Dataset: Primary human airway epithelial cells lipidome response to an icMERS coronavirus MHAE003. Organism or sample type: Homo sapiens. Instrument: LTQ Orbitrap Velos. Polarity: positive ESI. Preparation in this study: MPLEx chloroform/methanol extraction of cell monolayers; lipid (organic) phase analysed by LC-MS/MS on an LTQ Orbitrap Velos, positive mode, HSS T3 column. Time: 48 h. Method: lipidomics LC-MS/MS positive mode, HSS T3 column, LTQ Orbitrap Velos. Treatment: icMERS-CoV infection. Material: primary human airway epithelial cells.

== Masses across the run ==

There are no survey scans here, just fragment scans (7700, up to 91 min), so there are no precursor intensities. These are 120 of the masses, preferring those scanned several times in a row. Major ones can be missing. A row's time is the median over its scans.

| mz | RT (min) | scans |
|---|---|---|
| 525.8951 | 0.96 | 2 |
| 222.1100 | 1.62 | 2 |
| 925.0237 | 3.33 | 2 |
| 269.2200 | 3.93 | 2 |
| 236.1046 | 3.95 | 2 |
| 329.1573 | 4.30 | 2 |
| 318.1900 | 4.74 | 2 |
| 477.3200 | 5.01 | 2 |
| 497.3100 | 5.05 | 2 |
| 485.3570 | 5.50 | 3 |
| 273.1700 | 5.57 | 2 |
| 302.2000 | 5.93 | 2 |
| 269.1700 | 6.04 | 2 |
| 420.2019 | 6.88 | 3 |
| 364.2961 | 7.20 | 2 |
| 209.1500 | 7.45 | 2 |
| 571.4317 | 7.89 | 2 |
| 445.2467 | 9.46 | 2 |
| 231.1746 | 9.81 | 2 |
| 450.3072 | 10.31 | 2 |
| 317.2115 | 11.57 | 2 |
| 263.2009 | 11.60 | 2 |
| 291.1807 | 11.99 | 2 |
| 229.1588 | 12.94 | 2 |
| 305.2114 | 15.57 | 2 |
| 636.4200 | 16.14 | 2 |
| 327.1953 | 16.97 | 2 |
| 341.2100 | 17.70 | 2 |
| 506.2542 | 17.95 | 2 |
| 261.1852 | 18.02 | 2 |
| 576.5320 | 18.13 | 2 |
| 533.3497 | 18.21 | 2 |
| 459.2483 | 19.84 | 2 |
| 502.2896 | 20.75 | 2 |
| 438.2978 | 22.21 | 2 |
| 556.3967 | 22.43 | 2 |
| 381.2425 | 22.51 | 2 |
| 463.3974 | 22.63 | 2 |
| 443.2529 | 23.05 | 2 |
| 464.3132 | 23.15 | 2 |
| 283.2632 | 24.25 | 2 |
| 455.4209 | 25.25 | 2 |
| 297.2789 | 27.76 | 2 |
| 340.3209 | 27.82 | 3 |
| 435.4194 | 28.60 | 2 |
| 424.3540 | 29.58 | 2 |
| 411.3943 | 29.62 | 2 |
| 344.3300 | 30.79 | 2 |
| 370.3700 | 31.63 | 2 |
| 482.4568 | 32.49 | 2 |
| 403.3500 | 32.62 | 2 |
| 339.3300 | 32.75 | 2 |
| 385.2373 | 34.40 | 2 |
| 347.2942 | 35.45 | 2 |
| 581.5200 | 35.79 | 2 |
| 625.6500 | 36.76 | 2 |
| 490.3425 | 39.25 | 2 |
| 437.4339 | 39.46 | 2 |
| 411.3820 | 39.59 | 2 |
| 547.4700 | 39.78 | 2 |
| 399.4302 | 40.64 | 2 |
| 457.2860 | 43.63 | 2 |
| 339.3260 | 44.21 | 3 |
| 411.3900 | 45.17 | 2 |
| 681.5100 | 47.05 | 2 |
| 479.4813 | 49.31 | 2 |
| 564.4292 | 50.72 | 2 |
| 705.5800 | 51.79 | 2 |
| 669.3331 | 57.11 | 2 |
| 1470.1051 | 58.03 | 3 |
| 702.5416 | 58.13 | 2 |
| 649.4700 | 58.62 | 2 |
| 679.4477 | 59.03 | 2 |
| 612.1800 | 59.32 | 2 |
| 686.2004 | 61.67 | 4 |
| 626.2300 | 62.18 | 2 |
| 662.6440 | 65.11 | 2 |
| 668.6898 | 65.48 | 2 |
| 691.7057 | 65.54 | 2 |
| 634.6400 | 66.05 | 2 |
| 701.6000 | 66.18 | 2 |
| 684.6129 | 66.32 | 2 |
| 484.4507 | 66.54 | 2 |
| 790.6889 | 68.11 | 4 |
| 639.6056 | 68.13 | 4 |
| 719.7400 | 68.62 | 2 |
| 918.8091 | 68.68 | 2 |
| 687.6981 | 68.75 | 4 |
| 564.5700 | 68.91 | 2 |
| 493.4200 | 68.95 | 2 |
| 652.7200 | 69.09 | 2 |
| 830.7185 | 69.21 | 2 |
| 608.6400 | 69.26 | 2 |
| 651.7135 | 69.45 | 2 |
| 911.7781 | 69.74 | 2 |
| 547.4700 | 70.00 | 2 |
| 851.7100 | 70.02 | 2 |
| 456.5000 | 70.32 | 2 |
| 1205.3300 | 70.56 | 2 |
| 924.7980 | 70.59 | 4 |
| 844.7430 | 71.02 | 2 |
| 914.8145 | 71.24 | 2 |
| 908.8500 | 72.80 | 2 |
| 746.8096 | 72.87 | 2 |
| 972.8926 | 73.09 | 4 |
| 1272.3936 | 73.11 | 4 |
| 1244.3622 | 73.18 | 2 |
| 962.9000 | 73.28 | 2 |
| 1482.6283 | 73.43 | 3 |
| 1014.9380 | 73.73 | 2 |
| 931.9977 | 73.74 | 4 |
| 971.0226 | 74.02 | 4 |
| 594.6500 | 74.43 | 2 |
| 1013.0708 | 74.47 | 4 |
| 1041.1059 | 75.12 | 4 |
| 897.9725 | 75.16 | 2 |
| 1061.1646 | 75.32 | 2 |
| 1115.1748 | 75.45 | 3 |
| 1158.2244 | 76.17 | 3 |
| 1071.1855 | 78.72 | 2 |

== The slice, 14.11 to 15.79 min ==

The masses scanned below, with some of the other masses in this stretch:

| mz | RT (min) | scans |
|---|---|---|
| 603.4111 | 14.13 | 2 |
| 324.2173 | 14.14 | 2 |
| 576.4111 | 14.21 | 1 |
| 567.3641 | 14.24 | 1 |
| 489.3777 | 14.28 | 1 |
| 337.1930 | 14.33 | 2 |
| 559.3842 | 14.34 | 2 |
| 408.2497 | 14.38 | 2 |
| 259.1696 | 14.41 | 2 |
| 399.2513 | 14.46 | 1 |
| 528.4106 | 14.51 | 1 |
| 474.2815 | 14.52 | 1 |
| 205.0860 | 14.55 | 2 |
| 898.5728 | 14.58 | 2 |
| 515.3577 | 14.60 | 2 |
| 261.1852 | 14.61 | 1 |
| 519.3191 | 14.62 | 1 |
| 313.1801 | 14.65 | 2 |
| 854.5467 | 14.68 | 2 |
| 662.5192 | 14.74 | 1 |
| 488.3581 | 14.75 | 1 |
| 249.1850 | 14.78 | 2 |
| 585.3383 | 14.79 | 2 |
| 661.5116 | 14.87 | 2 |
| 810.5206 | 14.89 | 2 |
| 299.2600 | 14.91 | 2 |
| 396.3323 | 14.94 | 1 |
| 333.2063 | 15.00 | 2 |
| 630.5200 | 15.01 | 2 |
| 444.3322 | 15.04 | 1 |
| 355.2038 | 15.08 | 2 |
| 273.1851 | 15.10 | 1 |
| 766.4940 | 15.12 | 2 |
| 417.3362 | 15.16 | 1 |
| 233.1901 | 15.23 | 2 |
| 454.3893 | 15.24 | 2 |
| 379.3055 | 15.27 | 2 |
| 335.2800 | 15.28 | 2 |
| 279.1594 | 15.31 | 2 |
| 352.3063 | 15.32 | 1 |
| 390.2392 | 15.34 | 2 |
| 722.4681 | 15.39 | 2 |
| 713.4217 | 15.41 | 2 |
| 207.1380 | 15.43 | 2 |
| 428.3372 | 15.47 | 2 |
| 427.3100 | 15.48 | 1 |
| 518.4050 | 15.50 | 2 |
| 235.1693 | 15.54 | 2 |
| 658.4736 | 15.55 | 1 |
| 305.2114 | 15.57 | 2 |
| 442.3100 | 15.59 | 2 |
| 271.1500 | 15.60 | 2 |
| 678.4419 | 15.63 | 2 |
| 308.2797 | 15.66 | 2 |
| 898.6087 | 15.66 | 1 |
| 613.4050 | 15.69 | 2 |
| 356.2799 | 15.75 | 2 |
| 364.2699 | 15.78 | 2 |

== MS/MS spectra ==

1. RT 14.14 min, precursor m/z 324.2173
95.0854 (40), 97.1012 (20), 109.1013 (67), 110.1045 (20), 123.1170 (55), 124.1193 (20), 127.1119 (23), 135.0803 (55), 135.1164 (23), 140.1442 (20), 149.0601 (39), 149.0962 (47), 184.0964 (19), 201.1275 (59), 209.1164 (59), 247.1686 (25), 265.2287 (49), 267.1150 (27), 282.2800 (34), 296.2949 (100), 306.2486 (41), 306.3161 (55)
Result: Best ion formula, uncertain: C18H30NO4+. A better scan would help confirm this.
Annotated peaks:
95.0854 C7H11+
97.1012 C7H13+
109.1013 C8H13+
123.1170 C9H15+
127.1119 C8H15O+ loss of C10H15NO3
135.0803 C9H11O+ loss of C9H19NO3
135.1164 C10H15+ loss of C8H15NO4
149.0601 C9H9O2+ loss of C9H21NO2
149.0962 C10H13O+ loss of C8H17NO3
184.0964 C9H14NO3+ loss of C9H16O
209.1164 C12H17O3+ loss of C6H13NO
247.1686 C16H23O2+ loss of C2H7NO2

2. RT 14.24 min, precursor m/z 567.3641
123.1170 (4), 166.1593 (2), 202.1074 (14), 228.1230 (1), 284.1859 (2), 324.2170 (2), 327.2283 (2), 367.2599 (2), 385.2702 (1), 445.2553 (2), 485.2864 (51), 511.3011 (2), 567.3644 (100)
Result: C30H51N2O8+; most likely C30H50N2O8 as [M+H]+. No structure assigned.
Annotated peaks:
123.1170 C9H15+
202.1074 C9H16NO4+
324.2170 C18H30NO4+
485.2864 C24H41N2O8+ loss of C6H10
511.3011 C26H43N2O8+ loss of C4H8
567.3644 C30H51N2O8+ (precursor)

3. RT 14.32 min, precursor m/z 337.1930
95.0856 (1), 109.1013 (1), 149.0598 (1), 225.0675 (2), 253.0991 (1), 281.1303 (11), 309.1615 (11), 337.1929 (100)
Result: Neutral losses: C2H4 to 309.1615, C4H8 to 281.1303. By mass alone: 109.1013 C8H13+. Ranked ion formulas (unconfirmed): C21H25N2O2+, score 0.11.

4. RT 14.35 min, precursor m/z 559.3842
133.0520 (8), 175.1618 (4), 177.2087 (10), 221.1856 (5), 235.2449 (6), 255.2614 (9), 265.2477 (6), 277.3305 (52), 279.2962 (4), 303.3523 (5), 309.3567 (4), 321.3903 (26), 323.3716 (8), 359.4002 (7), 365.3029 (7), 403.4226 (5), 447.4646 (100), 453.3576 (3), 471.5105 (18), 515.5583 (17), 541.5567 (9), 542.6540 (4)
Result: The ion is C30H55O9+. A better scan would help confirm this. Much of the strong signal is not assigned to this ion.

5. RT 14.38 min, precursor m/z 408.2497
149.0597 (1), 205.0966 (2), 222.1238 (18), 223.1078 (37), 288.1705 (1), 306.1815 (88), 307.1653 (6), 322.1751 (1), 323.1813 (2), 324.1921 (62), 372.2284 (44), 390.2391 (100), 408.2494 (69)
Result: Best ion formula, uncertain: C21H34N3O5+.
Annotated peaks:
222.1238 C11H16N3O2+ loss of C10H18O3
223.1078 C11H15N2O3+ loss of C10H19NO2
306.1815 C16H24N3O3+ loss of C5H10O2
307.1653 C16H23N2O4+ loss of C5H11NO
324.1921 C16H26N3O4+ loss of C5H8O
372.2284 C21H30N3O3+ loss of 2 H2O
390.2391 C21H32N3O4+ loss of H2O
408.2494 C21H34N3O5+ (precursor)

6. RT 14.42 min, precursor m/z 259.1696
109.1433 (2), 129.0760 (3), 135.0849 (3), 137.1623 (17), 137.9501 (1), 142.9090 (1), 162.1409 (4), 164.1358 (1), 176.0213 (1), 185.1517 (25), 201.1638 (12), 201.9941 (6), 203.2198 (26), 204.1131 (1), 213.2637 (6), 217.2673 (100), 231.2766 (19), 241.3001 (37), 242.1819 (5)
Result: The ion is C17H23O2+. A better scan would help confirm this. Much of the strong signal is not assigned to this ion.

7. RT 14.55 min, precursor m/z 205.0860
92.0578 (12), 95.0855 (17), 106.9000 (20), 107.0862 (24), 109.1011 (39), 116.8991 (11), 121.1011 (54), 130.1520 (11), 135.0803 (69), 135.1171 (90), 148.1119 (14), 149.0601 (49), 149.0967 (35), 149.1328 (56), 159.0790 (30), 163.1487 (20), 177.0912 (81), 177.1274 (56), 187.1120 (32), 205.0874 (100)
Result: Best ion formula, uncertain: C12H13O3+.

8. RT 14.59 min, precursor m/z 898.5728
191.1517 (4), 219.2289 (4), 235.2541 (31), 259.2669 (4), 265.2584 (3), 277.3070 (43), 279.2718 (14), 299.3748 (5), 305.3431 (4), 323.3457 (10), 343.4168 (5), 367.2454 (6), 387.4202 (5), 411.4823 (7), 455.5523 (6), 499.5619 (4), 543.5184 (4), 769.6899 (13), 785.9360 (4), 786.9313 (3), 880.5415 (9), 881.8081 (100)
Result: The ion is C44H84NO17+. A better scan would help confirm this. Much of the strong signal is not assigned to this ion.

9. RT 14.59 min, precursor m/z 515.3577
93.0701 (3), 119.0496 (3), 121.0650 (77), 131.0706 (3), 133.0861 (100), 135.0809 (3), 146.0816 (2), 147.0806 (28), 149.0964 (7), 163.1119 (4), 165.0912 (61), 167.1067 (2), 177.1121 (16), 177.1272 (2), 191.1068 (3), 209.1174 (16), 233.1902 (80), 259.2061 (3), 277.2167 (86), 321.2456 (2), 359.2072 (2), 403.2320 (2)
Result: Tentatively CC(C)(C)CC(C)(C)c1ccc(OCCOCCOCCOCCOCCOCCOCCO)cc1 (C28H50O8, [M+H]+). Likely class: Benzene and substituted derivatives.
Possible structures for C28H50O8 [M+H]+ (probability):
CC(C)(C)CC(C)(C)c1ccc(OCCOCCOCCOCCOCCOCCOCCO)cc1, p=67%
CCCCCCCCc1ccc(OCCOCCOCCOCCOCCOCCOCCO)cc1, p=3%
something else, p=30%
Annotated peaks:
121.0650 C8H9O+
147.0806 C10H11O+
149.0964 C10H13O+
163.1119 C11H15O+
165.0912 C10H13O2+
209.1174 C12H17O3+
233.1902 C16H25O+
277.2167 C18H29O2+

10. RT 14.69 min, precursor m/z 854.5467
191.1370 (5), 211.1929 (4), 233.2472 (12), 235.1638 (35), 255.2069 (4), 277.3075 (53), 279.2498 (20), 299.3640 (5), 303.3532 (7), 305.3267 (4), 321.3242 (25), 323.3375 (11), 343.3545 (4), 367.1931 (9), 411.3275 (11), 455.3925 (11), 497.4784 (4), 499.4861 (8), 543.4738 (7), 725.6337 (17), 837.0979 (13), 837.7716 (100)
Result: The ion is C42H80NO16+. A better scan would help confirm this. Much of the strong signal is not assigned to this ion.

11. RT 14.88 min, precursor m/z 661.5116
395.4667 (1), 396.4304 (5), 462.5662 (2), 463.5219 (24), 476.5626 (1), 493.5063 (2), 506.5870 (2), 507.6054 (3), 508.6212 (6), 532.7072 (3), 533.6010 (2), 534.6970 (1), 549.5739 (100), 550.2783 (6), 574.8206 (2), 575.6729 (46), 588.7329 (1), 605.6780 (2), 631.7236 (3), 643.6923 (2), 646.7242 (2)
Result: Reads as inorganic or metal-containing ion.

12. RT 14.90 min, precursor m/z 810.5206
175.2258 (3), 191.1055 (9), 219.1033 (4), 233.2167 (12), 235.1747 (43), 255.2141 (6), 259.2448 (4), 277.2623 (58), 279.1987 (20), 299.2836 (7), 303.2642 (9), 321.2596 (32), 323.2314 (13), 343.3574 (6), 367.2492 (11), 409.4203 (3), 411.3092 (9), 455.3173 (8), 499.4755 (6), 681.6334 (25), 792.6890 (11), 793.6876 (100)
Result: The ion is C40H76NO15+. A better scan would help confirm this. Much of the strong signal is not assigned to this ion.

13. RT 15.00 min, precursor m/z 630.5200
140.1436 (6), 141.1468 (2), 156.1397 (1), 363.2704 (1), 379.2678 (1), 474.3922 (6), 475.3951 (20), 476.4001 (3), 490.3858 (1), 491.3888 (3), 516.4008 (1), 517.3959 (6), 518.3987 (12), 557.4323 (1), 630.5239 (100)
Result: Reads as inorganic or metal-containing ion. A better scan would help confirm this.

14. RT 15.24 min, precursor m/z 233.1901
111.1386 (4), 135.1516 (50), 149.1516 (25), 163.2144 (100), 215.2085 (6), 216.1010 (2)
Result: The ion is C16H25O+. A better scan would help confirm this. Much of the strong signal is not assigned to this ion.

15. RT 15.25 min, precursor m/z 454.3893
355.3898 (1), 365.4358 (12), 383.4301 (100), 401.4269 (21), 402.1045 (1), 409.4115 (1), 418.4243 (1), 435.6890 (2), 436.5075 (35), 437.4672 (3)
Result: Best ion formula, uncertain: C27H52NO4+. A better scan would help confirm this. Much of the strong signal is not assigned to this ion.

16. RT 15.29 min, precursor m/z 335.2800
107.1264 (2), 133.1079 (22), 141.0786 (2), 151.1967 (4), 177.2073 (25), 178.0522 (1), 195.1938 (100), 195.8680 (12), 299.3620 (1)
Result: The ion is C18H39O5+. A better scan would help confirm this.

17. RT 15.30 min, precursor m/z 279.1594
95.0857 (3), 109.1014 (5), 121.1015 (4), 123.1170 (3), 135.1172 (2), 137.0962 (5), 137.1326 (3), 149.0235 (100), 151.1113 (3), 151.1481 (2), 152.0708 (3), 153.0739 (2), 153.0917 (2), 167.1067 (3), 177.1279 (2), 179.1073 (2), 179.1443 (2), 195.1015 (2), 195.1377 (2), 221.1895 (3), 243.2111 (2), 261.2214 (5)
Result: C16H23O4+; most likely C16H22O4 as [M+H]+. No structure assigned.
Annotated peaks:
109.1014 C8H13+ loss of C8H10O4
121.1015 C9H13+ loss of C7H10O4
137.0962 C9H13O+ loss of C7H10O3
149.0235 C8H5O3+ loss of C8H18O

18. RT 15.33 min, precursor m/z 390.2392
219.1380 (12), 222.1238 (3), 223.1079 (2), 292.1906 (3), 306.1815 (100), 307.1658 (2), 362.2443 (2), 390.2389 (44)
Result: C21H32N3O4+; most likely C21H31N3O4 as [M+H]+. No structure assigned.
Annotated peaks:
219.1380 C14H19O2+ loss of C7H13N3O2
306.1815 C16H24N3O3+ loss of C5H8O
390.2389 C21H32N3O4+ (precursor)

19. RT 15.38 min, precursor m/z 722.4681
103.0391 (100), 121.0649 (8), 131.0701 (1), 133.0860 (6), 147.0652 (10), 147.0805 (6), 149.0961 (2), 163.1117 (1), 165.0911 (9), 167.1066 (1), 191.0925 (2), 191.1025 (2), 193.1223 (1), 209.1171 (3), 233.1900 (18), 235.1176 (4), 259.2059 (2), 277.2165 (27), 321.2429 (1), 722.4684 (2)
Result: Tentatively CC(C)(C)CC(C)(C)c1ccc(OCCOCCOCCOCCOCCOCCOCCOCCOCCOCCOCC(=O)O)cc1 (C36H64O13, [M+NH4]+).
Possible structures for C36H64O13 [M+NH4]+ (probability):
CC(C)(C)CC(C)(C)c1ccc(OCCOCCOCCOCCOCCOCCOCCOCCOCCOCCOCC(=O)O)cc1, p=54%
CCCCCCCCc1ccc(OCCOCCOCCOCCOCCOCCOCCOCCOCCOCCOCC(=O)O)cc1, p=14%
something else, p=32%
Annotated peaks:
103.0391 C4H7O3+
121.0649 C8H9O+
133.0860 C6H13O3+
147.0652 C6H11O4+
147.0805 C10H11O+
165.0911 C10H13O2+
233.1900 C16H25O+
235.1176 C10H19O6+
277.2165 C18H29O2+
722.4684 C36H68NO13+ (precursor)

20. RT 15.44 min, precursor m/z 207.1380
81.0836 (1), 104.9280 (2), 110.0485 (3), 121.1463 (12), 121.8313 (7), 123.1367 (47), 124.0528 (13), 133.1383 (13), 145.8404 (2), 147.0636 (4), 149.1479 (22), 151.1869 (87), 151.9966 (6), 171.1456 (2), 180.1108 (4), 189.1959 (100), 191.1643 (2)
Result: The ion is C13H19O2+. A better scan would help confirm this. Much of the strong signal is not assigned to this ion.

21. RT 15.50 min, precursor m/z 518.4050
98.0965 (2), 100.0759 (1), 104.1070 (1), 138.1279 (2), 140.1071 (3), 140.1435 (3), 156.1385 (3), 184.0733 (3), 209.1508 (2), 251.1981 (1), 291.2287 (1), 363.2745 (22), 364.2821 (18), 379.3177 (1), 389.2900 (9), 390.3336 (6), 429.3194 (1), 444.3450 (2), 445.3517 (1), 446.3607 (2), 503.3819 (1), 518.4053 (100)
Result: By mass alone: 140.1435 C9H18N+, 138.1279 C9H16N+, 104.1070 C5H14NO+, 98.0965 C6H12N+. Ranked ion formulas (unconfirmed): C28H56NO7+, score 0.37.

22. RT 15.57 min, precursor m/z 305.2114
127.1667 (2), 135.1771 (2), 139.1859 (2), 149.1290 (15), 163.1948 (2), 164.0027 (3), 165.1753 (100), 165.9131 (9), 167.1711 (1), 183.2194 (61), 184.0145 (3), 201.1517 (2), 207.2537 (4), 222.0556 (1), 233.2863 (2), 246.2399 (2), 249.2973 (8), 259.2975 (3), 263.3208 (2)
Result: The ion is C19H29O3+. A better scan would help confirm this. Much of the strong signal is not assigned to this ion.

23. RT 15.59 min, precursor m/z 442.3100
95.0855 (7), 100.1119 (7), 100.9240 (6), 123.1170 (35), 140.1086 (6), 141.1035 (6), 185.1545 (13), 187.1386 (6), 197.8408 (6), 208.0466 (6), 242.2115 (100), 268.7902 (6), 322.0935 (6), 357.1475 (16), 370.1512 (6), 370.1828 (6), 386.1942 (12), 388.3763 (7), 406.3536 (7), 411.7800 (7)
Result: By mass alone: 141.1035 C7H13N2O+, 123.1170 C9H15+, 100.1119 C6H14N+, 95.0855 C7H11+.

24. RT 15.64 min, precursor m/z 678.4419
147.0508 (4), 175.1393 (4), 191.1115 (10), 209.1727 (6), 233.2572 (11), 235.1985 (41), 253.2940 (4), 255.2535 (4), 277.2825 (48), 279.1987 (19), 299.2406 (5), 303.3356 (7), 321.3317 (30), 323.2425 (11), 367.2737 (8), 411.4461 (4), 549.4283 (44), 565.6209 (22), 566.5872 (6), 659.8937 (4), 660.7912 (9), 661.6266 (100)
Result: The ion is C34H64NO12+. A better scan would help confirm this. Much of the strong signal is not assigned to this ion.

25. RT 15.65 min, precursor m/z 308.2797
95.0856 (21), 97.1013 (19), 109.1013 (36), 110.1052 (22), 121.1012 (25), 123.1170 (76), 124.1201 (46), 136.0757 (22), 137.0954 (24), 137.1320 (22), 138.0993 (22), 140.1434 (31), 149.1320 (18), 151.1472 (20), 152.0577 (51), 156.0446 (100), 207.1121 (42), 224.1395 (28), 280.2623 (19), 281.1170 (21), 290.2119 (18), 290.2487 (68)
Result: By mass alone: 97.1013 C7H13+, 95.0856 C7H11+.

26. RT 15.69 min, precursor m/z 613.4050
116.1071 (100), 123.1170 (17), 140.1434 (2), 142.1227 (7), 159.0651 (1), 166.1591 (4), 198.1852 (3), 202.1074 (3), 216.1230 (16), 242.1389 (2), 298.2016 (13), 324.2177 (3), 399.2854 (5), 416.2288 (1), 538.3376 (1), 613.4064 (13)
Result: C32H57N2O9+; most likely C32H56N2O9 as [M+H]+. No structure assigned.
Annotated peaks:
116.1071 C6H14NO+
123.1170 C9H15+
142.1227 C8H16NO+
166.1591 C11H20N+
216.1230 C10H18NO4+
298.2016 C16H28NO4+
399.2854 C21H39N2O5+
613.4064 C32H57N2O9+ (precursor)

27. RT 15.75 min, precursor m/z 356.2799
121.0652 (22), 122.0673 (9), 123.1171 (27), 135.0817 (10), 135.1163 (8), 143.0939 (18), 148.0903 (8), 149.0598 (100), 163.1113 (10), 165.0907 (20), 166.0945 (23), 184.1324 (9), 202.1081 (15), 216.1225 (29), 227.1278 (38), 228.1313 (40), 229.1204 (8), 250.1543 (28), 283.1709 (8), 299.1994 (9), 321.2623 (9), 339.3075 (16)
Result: Best ion formula, uncertain: C20H38NO4+. A better scan would help confirm this.
Annotated peaks:
121.0652 C8H9O+
123.1171 C9H15+
135.0817 C9H11O+
135.1163 C10H15+
149.0598 C9H9O2+
163.1113 C11H15O+
165.0907 C10H13O2+
184.1324 C10H18NO2+ loss of C10H20O2
202.1081 C9H16NO4+ loss of C11H22
216.1225 C10H18NO4+ loss of C10H20
227.1278 C12H19O4+ loss of C8H19N

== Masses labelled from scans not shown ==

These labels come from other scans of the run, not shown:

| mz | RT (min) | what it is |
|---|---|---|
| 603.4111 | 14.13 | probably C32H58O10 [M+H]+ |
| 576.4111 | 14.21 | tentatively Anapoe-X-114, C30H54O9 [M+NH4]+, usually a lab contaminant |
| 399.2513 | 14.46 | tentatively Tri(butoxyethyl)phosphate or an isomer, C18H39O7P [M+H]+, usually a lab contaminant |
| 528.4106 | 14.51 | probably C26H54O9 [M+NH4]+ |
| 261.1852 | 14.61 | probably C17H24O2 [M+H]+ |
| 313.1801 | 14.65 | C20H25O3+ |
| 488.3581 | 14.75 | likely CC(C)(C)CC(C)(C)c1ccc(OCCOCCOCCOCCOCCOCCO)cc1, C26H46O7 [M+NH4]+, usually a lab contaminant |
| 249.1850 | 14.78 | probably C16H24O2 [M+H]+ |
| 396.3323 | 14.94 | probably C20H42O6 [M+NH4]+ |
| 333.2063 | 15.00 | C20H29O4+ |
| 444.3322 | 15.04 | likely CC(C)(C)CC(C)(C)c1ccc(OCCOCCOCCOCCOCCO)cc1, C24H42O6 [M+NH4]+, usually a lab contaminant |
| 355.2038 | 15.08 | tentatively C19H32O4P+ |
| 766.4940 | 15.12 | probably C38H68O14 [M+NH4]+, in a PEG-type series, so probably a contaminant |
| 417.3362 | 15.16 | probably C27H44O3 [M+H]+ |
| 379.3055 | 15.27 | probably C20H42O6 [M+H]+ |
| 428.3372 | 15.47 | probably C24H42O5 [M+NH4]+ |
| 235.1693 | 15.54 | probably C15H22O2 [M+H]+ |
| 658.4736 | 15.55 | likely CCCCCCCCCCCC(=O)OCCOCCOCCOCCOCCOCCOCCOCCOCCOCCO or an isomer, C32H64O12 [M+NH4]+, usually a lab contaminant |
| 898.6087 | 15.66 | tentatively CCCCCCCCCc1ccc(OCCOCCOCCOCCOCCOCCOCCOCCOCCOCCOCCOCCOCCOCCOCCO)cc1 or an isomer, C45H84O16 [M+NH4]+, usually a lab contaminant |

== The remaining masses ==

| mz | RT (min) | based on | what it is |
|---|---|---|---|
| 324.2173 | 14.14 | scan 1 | tentatively C18H30NO4+ |
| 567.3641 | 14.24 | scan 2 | probably C30H50N2O8 [M+H]+ |
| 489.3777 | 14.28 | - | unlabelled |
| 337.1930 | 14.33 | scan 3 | unlabelled |
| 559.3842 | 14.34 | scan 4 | probably C30H55O9+ (the spectrum may be mixed) |
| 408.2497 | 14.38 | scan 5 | tentatively C21H34N3O5+ |
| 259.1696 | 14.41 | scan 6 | probably C17H23O2+ (the spectrum may be mixed) |
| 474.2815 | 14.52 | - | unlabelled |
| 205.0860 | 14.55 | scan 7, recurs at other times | tentatively C12H13O3+ (perhaps background, or a peak's tail) |
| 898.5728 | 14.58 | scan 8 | probably C44H84NO17+ (the spectrum may be mixed), in a PEG-type series, so probably a contaminant |
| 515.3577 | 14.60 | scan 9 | tentatively CC(C)(C)CC(C)(C)c1ccc(OCCOCCOCCOCCOCCOCCOCCO)cc1, C28H50O8 [M+H]+, usually a lab contaminant |
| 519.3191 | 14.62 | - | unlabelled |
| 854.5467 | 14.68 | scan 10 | probably C42H80NO16+ (the spectrum may be mixed), in a PEG-type series, so probably a contaminant |
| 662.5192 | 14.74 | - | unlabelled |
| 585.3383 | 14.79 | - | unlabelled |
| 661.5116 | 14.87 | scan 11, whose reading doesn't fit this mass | unlabelled |
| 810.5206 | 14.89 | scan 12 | probably C40H76NO15+ (the spectrum may be mixed), in a PEG-type series, so probably a contaminant |
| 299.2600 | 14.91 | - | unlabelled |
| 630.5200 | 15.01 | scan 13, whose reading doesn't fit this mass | unlabelled |
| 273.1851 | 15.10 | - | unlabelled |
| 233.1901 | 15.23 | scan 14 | probably C16H25O+ (the spectrum may be mixed) |
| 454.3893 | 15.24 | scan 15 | tentatively C27H52NO4+ (the spectrum may be mixed) |
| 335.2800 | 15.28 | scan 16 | probably C18H39O5+ |
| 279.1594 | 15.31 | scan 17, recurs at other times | probably C16H22O4 [M+H]+ (perhaps background, or a peak's tail) |
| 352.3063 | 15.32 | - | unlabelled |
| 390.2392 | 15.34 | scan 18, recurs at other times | probably C21H31N3O4 [M+H]+ (perhaps background, or a peak's tail) |
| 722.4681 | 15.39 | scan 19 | tentatively CC(C)(C)CC(C)(C)c1ccc(OCCOCCOCCOCCOCCOCCOCCOCCOCCOCCOCC(=O)O)cc1, C36H64O13 [M+NH4]+, usually a lab contaminant |
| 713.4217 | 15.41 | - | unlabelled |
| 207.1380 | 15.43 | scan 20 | probably C13H19O2+ (the spectrum may be mixed) |
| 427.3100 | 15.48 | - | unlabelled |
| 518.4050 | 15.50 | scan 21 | unlabelled |
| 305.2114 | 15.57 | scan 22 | probably C19H29O3+ (the spectrum may be mixed) |
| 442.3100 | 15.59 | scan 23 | unlabelled |
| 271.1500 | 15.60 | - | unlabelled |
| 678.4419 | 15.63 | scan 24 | probably C34H64NO12+ (the spectrum may be mixed), in a PEG-type series, so probably a contaminant |
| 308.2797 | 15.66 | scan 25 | unlabelled |
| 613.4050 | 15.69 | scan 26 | probably C32H56N2O9 [M+H]+ |
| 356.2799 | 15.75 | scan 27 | tentatively C20H38NO4+ |
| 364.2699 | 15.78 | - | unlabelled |